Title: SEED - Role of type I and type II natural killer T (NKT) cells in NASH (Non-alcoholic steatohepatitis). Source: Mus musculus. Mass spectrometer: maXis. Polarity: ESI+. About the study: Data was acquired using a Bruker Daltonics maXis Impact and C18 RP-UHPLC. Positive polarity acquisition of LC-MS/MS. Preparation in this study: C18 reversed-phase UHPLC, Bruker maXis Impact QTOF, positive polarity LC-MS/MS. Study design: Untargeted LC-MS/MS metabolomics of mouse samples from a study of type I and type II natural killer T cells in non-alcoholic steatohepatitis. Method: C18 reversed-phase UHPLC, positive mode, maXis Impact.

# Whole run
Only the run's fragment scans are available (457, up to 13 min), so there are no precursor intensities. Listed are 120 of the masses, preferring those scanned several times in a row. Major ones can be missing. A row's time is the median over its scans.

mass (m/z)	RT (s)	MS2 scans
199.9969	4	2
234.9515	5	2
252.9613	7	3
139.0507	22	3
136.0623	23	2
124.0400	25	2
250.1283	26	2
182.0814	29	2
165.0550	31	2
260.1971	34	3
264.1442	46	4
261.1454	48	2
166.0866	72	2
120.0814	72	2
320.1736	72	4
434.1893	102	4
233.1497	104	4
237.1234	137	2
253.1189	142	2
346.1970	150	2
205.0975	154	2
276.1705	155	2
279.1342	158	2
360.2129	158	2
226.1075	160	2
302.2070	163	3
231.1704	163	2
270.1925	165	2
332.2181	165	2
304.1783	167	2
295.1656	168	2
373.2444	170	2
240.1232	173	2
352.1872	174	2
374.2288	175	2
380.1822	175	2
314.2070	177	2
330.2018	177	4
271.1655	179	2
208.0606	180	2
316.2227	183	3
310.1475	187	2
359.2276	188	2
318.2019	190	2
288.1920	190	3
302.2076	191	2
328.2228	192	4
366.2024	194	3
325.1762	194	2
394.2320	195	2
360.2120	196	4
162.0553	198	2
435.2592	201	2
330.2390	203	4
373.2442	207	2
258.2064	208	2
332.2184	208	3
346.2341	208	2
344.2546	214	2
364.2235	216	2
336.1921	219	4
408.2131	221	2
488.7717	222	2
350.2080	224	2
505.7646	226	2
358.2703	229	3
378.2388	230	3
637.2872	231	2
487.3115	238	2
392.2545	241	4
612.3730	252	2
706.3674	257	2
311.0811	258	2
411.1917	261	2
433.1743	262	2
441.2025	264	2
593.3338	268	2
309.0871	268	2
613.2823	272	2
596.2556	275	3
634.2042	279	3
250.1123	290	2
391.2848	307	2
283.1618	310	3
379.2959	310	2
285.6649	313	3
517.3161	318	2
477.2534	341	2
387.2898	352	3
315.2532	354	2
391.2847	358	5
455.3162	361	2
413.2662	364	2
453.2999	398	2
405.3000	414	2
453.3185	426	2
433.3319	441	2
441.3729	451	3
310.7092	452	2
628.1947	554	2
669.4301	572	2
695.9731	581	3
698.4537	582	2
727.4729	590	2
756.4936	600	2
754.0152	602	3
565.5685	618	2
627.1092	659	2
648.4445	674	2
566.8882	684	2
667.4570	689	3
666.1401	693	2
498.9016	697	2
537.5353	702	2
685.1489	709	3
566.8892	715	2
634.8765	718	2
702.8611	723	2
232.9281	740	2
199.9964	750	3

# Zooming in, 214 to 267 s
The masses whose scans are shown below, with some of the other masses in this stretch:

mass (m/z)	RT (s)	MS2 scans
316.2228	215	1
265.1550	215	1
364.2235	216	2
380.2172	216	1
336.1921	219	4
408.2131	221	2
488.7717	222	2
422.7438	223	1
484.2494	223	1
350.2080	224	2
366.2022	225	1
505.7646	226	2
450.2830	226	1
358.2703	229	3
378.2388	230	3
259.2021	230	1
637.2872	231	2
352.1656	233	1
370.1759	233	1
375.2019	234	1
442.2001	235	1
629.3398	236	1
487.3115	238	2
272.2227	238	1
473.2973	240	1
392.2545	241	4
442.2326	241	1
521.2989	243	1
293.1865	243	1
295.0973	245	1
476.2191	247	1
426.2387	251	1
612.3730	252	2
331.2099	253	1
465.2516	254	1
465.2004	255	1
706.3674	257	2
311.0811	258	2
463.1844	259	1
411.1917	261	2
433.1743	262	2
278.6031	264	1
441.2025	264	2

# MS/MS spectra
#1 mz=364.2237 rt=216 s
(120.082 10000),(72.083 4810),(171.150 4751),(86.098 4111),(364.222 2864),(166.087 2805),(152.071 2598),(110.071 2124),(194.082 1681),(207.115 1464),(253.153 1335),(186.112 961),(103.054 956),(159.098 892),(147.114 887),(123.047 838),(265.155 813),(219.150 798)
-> Likely formula C19H29N3O4 ([M+H]+, ion C19H30N3O4+). Likely class: Polypeptides.
Chance of each structure for C19H29N3O4 [M+H]+: 0.29 Val-Val-Phe, CC(C)C(N)C(=O)NC(C(=O)NC(Cc1ccccc1)C(=O)O)C(C)C; 0.71 not listed

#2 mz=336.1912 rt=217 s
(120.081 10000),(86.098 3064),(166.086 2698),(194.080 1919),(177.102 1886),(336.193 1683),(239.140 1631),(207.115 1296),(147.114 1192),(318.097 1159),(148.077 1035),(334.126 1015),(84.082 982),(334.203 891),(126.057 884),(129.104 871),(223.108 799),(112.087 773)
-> Likely formula C17H25N3O4 ([M+H]+, ion C17H26N3O4+).
Chance of each structure for C17H25N3O4 [M+H]+: 0.17 Gly-Leu-Phe, CC(C)CC(NC(=O)CN)C(=O)NC(Cc1ccccc1)C(=O)O; 0.12 Leu-Gly-Phe, CC(C)CC(N)C(=O)NCC(=O)NC(Cc1ccccc1)C(=O)O; 0.07 Gly-Phe-Leu, CC(C)CC(NC(=O)C(Cc1ccccc1)NC(=O)CN)C(=O)O; 0.04 Phe-Gly-Ile, CCC(C)C(NC(=O)CNC(=O)C(N)Cc1ccccc1)C(=O)O; 0.03 Gly-Phe-Ile, CCC(C)C(NC(=O)C(Cc1ccccc1)NC(=O)CN)C(=O)O; 0.57 not listed

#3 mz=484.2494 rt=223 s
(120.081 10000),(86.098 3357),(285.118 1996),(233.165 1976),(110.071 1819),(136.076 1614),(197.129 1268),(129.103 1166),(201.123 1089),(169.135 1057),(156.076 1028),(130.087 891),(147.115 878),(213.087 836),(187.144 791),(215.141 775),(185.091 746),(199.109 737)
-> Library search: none. Formula: undetermined. Small ions: 169.135 C9H17N2O+, 129.103 C6H13N2O+.

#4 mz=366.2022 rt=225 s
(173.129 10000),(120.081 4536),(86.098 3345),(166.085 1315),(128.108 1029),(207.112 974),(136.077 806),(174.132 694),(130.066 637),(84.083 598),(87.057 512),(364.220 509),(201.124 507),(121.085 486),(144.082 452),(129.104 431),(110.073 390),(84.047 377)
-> Tentatively Ser-Leu-Phe, CC(C)CC(NC(=O)C(N)CO)C(=O)NC(Cc1ccccc1)C(=O)O or a related isomer (C18H27N3O5, [M+H]+). Likely class: Polypeptides.
Chance of each structure for C18H27N3O5 [M+H]+: 0.26 Ser-Leu-Phe, CC(C)CC(NC(=O)C(N)CO)C(=O)NC(Cc1ccccc1)C(=O)O; 0.07 Ser-Ile-Phe, CCC(C)C(NC(=O)C(N)CO)C(=O)NC(Cc1ccccc1)C(=O)O; 0.67 not listed

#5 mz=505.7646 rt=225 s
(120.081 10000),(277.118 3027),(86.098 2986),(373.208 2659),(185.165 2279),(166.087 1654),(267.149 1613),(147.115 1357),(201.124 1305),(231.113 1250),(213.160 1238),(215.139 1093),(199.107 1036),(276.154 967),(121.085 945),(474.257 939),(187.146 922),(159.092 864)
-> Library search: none. Formula: undetermined. Small ions: 159.092 C10H11N2+.

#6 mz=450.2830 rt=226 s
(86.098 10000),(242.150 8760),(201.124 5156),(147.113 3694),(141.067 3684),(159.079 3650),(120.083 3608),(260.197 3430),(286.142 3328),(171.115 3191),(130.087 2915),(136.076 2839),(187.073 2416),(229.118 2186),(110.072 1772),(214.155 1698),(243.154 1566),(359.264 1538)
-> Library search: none. Formula: undetermined. Small ions: 147.113 C6H15N2O2+, 130.087 C6H12NO2+.

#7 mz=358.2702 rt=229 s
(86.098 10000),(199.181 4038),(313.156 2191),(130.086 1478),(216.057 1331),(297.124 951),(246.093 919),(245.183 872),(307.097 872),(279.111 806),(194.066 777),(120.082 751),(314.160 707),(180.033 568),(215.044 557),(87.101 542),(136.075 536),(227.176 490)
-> Likely formula C18H35N3O4 ([M+H]+, ion C18H36N3O4+). Much of the strong signal is not assigned to this ion.

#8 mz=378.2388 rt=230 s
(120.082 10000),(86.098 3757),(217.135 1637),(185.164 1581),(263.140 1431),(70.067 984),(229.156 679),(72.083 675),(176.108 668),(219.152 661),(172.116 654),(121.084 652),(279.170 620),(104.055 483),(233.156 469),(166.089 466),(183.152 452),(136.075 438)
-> Tentatively Val-Leu-Phe, CC(C)CC(NC(=O)C(N)C(C)C)C(=O)NC(Cc1ccccc1)C(=O)O or a related isomer (C20H31N3O4, [M+H]+). Likely class: Polypeptides.

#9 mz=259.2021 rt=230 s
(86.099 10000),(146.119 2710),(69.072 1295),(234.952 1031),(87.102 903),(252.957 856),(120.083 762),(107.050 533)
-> The ion is C13H27N2O3+. A better scan would help confirm this. Much of the strong signal is not assigned to this ion.

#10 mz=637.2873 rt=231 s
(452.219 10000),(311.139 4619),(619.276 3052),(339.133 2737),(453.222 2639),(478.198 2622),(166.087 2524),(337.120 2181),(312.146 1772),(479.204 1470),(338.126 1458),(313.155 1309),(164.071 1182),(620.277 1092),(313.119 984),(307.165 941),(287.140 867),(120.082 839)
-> Likely formula C33H40N4O9 ([M+H]+, ion C33H41N4O9+).
Chance of each structure for C33H40N4O9 [M+H]+: 0.06 CC1=C(CCC(=O)O)C(=Cc2[nH]c(CC3NC(=O)C(C(O)CO)=C3C)c(C)c2CCC(=O)O)N=C1C=C1NC(=O)C(C)=C1CCO (in silico); 0.04 Cc1c(C=O)[nH]c(Cc2[nH]c3c(c2C)C(=O)C(C(=O)O)C3c2[nH]c(CC3NC(=O)C(CO)C3C)c(C)c2CCC(=O)O)c1CCO (in silico); 0.90 not listed

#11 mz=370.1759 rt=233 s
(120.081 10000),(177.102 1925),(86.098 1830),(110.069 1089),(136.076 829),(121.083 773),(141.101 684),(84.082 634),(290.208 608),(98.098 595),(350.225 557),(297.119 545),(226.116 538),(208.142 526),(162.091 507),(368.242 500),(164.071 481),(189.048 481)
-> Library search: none. Formula: undetermined. Small ions: 98.098 C6H12N+.

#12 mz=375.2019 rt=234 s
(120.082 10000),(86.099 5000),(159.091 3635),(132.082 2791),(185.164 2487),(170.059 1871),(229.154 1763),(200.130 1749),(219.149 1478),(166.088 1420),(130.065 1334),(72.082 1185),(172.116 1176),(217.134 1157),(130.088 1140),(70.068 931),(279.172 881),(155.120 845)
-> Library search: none. Formula: undetermined. Small ions: 130.088 C6H12NO2+, 130.065 C9H8N+.

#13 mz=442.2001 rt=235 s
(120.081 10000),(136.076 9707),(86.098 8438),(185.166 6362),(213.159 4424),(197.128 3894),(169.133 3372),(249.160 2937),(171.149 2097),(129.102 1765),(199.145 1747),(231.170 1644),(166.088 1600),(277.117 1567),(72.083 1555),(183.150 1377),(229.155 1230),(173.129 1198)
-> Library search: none. Formula: undetermined. Small ions: 166.088 C9H12NO2+.

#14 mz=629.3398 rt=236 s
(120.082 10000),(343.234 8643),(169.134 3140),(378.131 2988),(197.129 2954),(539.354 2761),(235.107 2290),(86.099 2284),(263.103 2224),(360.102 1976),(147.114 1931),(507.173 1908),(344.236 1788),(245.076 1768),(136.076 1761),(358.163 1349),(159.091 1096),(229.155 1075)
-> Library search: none. Formula: undetermined. Small ions: 136.076 C8H10NO+. Commonly read as 136.076 (tyrosine immonium), though other structures fit.

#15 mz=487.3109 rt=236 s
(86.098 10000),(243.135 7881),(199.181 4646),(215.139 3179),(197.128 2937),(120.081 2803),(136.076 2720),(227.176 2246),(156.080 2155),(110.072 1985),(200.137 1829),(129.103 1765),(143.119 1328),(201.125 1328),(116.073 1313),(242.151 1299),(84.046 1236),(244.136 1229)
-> Ion formula probably C23H43N4O7+.

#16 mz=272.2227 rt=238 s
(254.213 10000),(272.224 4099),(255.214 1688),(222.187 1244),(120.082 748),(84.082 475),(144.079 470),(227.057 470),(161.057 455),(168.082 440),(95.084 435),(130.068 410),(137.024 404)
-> Tentatively COC(=O)CCCCCCCC1CCC(O)C(C)N1 (C15H29NO3, [M+H]+).
Chance of each structure for C15H29NO3 [M+H]+: 0.52 COC(=O)CCCCCCCC1CCC(O)C(C)N1; 0.48 not listed

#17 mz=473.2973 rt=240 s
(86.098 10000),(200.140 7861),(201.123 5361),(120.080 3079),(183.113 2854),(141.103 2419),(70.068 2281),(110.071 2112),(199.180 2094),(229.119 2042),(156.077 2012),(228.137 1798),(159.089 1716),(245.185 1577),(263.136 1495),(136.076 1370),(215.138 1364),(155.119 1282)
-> Likely formula C22H40N4O7 ([M+H]+, ion C22H41N4O7+).

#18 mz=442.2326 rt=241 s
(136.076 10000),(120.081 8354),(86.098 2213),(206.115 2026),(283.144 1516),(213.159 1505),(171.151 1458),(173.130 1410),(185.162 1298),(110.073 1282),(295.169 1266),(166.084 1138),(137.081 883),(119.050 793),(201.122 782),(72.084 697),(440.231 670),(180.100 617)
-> Likely formula C24H31N3O5 ([M+H]+, ion C24H32N3O5+).
Chance of each structure for C24H31N3O5 [M+H]+: 0.20 Tyr-Phe-Ile, CCC(C)C(NC(=O)C(Cc1ccccc1)NC(=O)C(N)Cc1ccc(O)cc1)C(=O)O; 0.17 Phe-Tyr-Ile, CCC(C)C(NC(=O)C(Cc1ccc(O)cc1)NC(=O)C(N)Cc1ccccc1)C(=O)O; 0.13 Phe-Tyr-Leu, CC(C)CC(NC(=O)C(Cc1ccc(O)cc1)NC(=O)C(N)Cc1ccccc1)C(=O)O; 0.10 Tyr-Phe-Leu, CC(C)CC(NC(=O)C(Cc1ccccc1)NC(=O)C(N)Cc1ccc(O)cc1)C(=O)O; 0.04 Phe-Ile-Tyr, CCC(C)C(NC(=O)C(N)Cc1ccccc1)C(=O)NC(Cc1ccc(O)cc1)C(=O)O; 0.36 not listed

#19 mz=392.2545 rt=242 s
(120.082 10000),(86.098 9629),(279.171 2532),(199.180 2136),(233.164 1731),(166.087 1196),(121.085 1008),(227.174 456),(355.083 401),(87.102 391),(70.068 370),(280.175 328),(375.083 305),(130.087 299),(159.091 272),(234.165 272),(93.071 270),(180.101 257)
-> Likely formula C21H33N3O4 ([M+H]+, ion C21H34N3O4+).
Chance of each structure for C21H33N3O4 [M+H]+: 0.23 Leu-Leu-Phe, CC(C)CC(N)C(=O)NC(CC(C)C)C(=O)NC(Cc1ccccc1)C(=O)O; 0.04 Ile-Leu-Phe, CCC(C)C(N)C(=O)NC(CC(C)C)C(=O)NC(Cc1ccccc1)C(=O)O; 0.03 Leu-Ile-Phe, CCC(C)C(NC(=O)C(N)CC(C)C)C(=O)NC(Cc1ccccc1)C(=O)O; 0.70 not listed

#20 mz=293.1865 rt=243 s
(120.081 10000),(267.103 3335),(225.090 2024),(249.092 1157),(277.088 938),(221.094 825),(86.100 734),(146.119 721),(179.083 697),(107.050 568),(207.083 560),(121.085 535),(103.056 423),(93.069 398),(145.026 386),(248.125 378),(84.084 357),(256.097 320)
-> Ion formula probably C16H25N2O3+. This spectrum alone may not be enough to confirm it.
Chance of each structure for C16H24N2O3 [M+H]+: 0.05 COC(=O)C(Cc1ccccc1)NC(=O)C(N)CC(C)C; 0.03 2-(7-aminoheptanoylamino)-3-phenylpropanoic acid, NCCCCCCC(=O)NC(Cc1ccccc1)C(=O)O; 0.03 COC(=O)C(CC(C)C)NC(=O)C(N)Cc1ccccc1; 0.89 not listed

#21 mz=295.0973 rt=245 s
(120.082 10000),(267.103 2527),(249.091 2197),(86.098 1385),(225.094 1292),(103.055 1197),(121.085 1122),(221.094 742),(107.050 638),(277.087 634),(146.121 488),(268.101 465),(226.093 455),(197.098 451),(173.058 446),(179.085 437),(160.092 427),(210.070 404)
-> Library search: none. Formula: undetermined. Losses from the precursor: CO to 267.103. Small ions: 107.050 C7H7O+, 103.055 C8H7+.

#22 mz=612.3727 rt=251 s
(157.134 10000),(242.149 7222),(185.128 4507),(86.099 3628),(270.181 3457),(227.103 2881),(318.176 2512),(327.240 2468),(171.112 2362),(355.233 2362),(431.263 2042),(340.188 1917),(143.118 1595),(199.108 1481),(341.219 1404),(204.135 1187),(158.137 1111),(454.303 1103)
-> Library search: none. Formula: undetermined.

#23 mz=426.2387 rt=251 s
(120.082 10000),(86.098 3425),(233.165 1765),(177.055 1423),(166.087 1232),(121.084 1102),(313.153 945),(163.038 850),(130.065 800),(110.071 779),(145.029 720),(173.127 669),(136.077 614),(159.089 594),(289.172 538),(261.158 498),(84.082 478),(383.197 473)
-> Likely formula C24H31N3O4 ([M+H]+, ion C24H32N3O4+). Likely class: Polypeptides.
Chance of each structure for C24H31N3O4 [M+H]+: 0.25 Phe-Leu-Phe, CC(C)CC(NC(=O)C(N)Cc1ccccc1)C(=O)NC(Cc1ccccc1)C(=O)O; 0.14 Leu-Phe-Phe, CC(C)CC(N)C(=O)NC(Cc1ccccc1)C(=O)NC(Cc1ccccc1)C(=O)O; 0.04 Phe-Phe-Leu, CC(C)CC(NC(=O)C(Cc1ccccc1)NC(=O)C(N)Cc1ccccc1)C(=O)O; 0.03 Phe-Ile-Phe, CCC(C)C(NC(=O)C(N)Cc1ccccc1)C(=O)NC(Cc1ccccc1)C(=O)O; 0.54 not listed

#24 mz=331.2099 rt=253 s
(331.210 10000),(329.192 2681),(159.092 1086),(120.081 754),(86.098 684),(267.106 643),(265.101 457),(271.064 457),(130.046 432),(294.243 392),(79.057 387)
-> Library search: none. Formula: undetermined.

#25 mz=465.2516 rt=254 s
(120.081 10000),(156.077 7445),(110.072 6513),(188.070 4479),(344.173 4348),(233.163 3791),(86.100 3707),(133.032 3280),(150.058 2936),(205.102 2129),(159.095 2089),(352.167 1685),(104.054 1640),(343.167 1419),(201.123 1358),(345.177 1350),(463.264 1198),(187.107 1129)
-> Ion formula probably C26H33N4O4+. A better scan would help confirm this.
Chance of each structure for C26H32N4O4 [M+H]+: 0.13 CC(C)CC(N)C(=O)NC(Cc1ccccc1)C(=O)NC(Cc1c[nH]c2ccccc12)C(=O)O; 0.11 CC(C)CC(NC(=O)C(N)Cc1ccccc1)C(=O)NC(Cc1c[nH]c2ccccc12)C(=O)O; 0.08 CCC(C)C(N)C(=O)NC(Cc1ccccc1)C(=O)NC(Cc1c[nH]c2ccccc12)C(=O)O; 0.04 CCC(C)C(NC(=O)C(N)Cc1ccccc1)C(=O)NC(Cc1c[nH]c2ccccc12)C(=O)O; 0.64 not listed

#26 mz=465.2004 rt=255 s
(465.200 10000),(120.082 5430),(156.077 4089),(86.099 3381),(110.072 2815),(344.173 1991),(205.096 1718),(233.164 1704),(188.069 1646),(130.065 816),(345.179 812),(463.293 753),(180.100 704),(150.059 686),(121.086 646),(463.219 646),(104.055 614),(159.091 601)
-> Likely formula C24H30N2O6 ([M+Na]+, ion C24H30N2NaO6+). This ion alone may not settle the call.

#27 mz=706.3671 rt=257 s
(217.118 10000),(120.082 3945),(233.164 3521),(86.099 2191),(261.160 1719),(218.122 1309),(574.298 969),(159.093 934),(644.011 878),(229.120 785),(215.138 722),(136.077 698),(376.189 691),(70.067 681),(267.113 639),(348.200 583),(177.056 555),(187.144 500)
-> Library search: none. Formula: undetermined. Small ions: 159.093 C10H11N2+, 136.077 C8H10NO+.

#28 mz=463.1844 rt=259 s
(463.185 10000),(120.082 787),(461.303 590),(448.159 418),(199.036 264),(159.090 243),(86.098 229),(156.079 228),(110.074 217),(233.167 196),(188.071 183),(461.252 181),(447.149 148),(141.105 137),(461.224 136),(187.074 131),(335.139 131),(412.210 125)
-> Likely Diferuloyl putrescine, COc1cc(C=CC(=O)NCCCCNC(=O)C=Cc2ccc(O)c(OC)c2)ccc1O (C24H28N2O6, [M+Na]+). Likely class: Cinnamic acids and derivatives. This ion alone may not settle the call.

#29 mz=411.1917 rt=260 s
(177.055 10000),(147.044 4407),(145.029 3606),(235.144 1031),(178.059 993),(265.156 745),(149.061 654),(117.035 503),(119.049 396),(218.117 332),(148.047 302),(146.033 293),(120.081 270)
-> Likely COc1cc(C=CC(=O)NCCCCNC(=O)C=Cc2ccc(O)cc2)ccc1O (C23H26N2O5, [M+H]+). Likely class: Cinnamic acids and derivatives.
Chance of each structure for C23H26N2O5 [M+H]+: 0.72 COc1cc(C=CC(=O)NCCCCNC(=O)C=Cc2ccc(O)cc2)ccc1O; 0.04 Coumaroyl feruloylputrescine, COc1cc(C=CC(=O)N(CCCCN)C(=O)C=Cc2ccc(O)cc2)ccc1O; 0.24 not listed

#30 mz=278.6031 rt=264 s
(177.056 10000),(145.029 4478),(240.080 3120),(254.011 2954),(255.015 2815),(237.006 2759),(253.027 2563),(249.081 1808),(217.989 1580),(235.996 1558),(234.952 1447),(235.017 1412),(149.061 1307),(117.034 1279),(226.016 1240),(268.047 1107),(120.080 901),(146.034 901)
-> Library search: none. Formula: undetermined.

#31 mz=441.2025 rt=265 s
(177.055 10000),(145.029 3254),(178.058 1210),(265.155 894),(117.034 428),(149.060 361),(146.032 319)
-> [M+H]+, C24H28N2O6, COc1cc(C=CC(=O)NCCCCNC(=O)C=Cc2ccc(O)c(OC)c2)ccc1O, Diferuloyl putrescine [level 2]. (Benzenoids / Phenols)

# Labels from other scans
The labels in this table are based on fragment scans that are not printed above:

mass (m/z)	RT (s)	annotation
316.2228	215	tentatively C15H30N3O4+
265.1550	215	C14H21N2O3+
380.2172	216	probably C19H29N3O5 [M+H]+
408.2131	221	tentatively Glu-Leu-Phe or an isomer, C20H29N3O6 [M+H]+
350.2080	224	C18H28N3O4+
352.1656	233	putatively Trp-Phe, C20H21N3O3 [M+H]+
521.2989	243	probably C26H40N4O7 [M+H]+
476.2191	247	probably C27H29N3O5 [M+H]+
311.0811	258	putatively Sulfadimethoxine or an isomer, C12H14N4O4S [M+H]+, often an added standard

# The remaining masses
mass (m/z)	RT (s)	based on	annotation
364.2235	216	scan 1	probably C19H29N3O4 [M+H]+
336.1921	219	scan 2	probably C17H25N3O4 [M+H]+
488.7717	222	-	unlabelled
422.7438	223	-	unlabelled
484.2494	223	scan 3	unlabelled
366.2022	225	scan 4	tentatively Ser-Leu-Phe or an isomer, C18H27N3O5 [M+H]+
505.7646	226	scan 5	unlabelled
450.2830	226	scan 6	unlabelled
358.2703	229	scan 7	probably C18H35N3O4 [M+H]+ (the spectrum may be mixed)
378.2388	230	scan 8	tentatively Val-Leu-Phe or an isomer, C20H31N3O4 [M+H]+
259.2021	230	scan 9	probably C13H27N2O3+ (the spectrum may be mixed)
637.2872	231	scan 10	probably C33H40N4O9 [M+H]+
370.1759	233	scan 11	unlabelled
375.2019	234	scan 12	unlabelled
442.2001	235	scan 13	unlabelled
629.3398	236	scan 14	unlabelled
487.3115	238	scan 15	tentatively C23H43N4O7+
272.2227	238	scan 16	tentatively COC(=O)CCCCCCCC1CCC(O)C(C)N1, C15H29NO3 [M+H]+
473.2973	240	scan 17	probably C22H40N4O7 [M+H]+
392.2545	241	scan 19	probably C21H33N3O4 [M+H]+
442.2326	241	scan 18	probably C24H31N3O5 [M+H]+
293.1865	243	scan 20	tentatively C16H25N2O3+
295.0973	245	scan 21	unlabelled
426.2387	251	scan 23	probably C24H31N3O4 [M+H]+
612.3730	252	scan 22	unlabelled
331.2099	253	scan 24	unlabelled
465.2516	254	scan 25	tentatively C26H33N4O4+
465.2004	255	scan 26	probably C24H30N2O6 [M+Na]+
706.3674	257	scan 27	unlabelled
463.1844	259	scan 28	likely Diferuloyl putrescine, C24H28N2O6 [M+Na]+
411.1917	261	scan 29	likely COc1cc(C=CC(=O)NCCCCNC(=O)C=Cc2ccc(O)cc2)ccc1O, C23H26N2O5 [M+H]+
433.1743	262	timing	probably [M+Na]+ of the molecule that gives 411.1917 (C23H26N2O5)
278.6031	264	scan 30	unlabelled
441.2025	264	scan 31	putatively Diferuloyl putrescine, C24H28N2O6 [M+H]+

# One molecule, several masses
- At 261 s, 2 masses probably come from one molecule, likely COc1cc(C=CC(=O)NCCCCNC(=O)C=Cc2ccc(O)cc2)ccc1O (C23H26N2O5): 411.1917 [M+H]+ and 433.1743 [M+Na]+.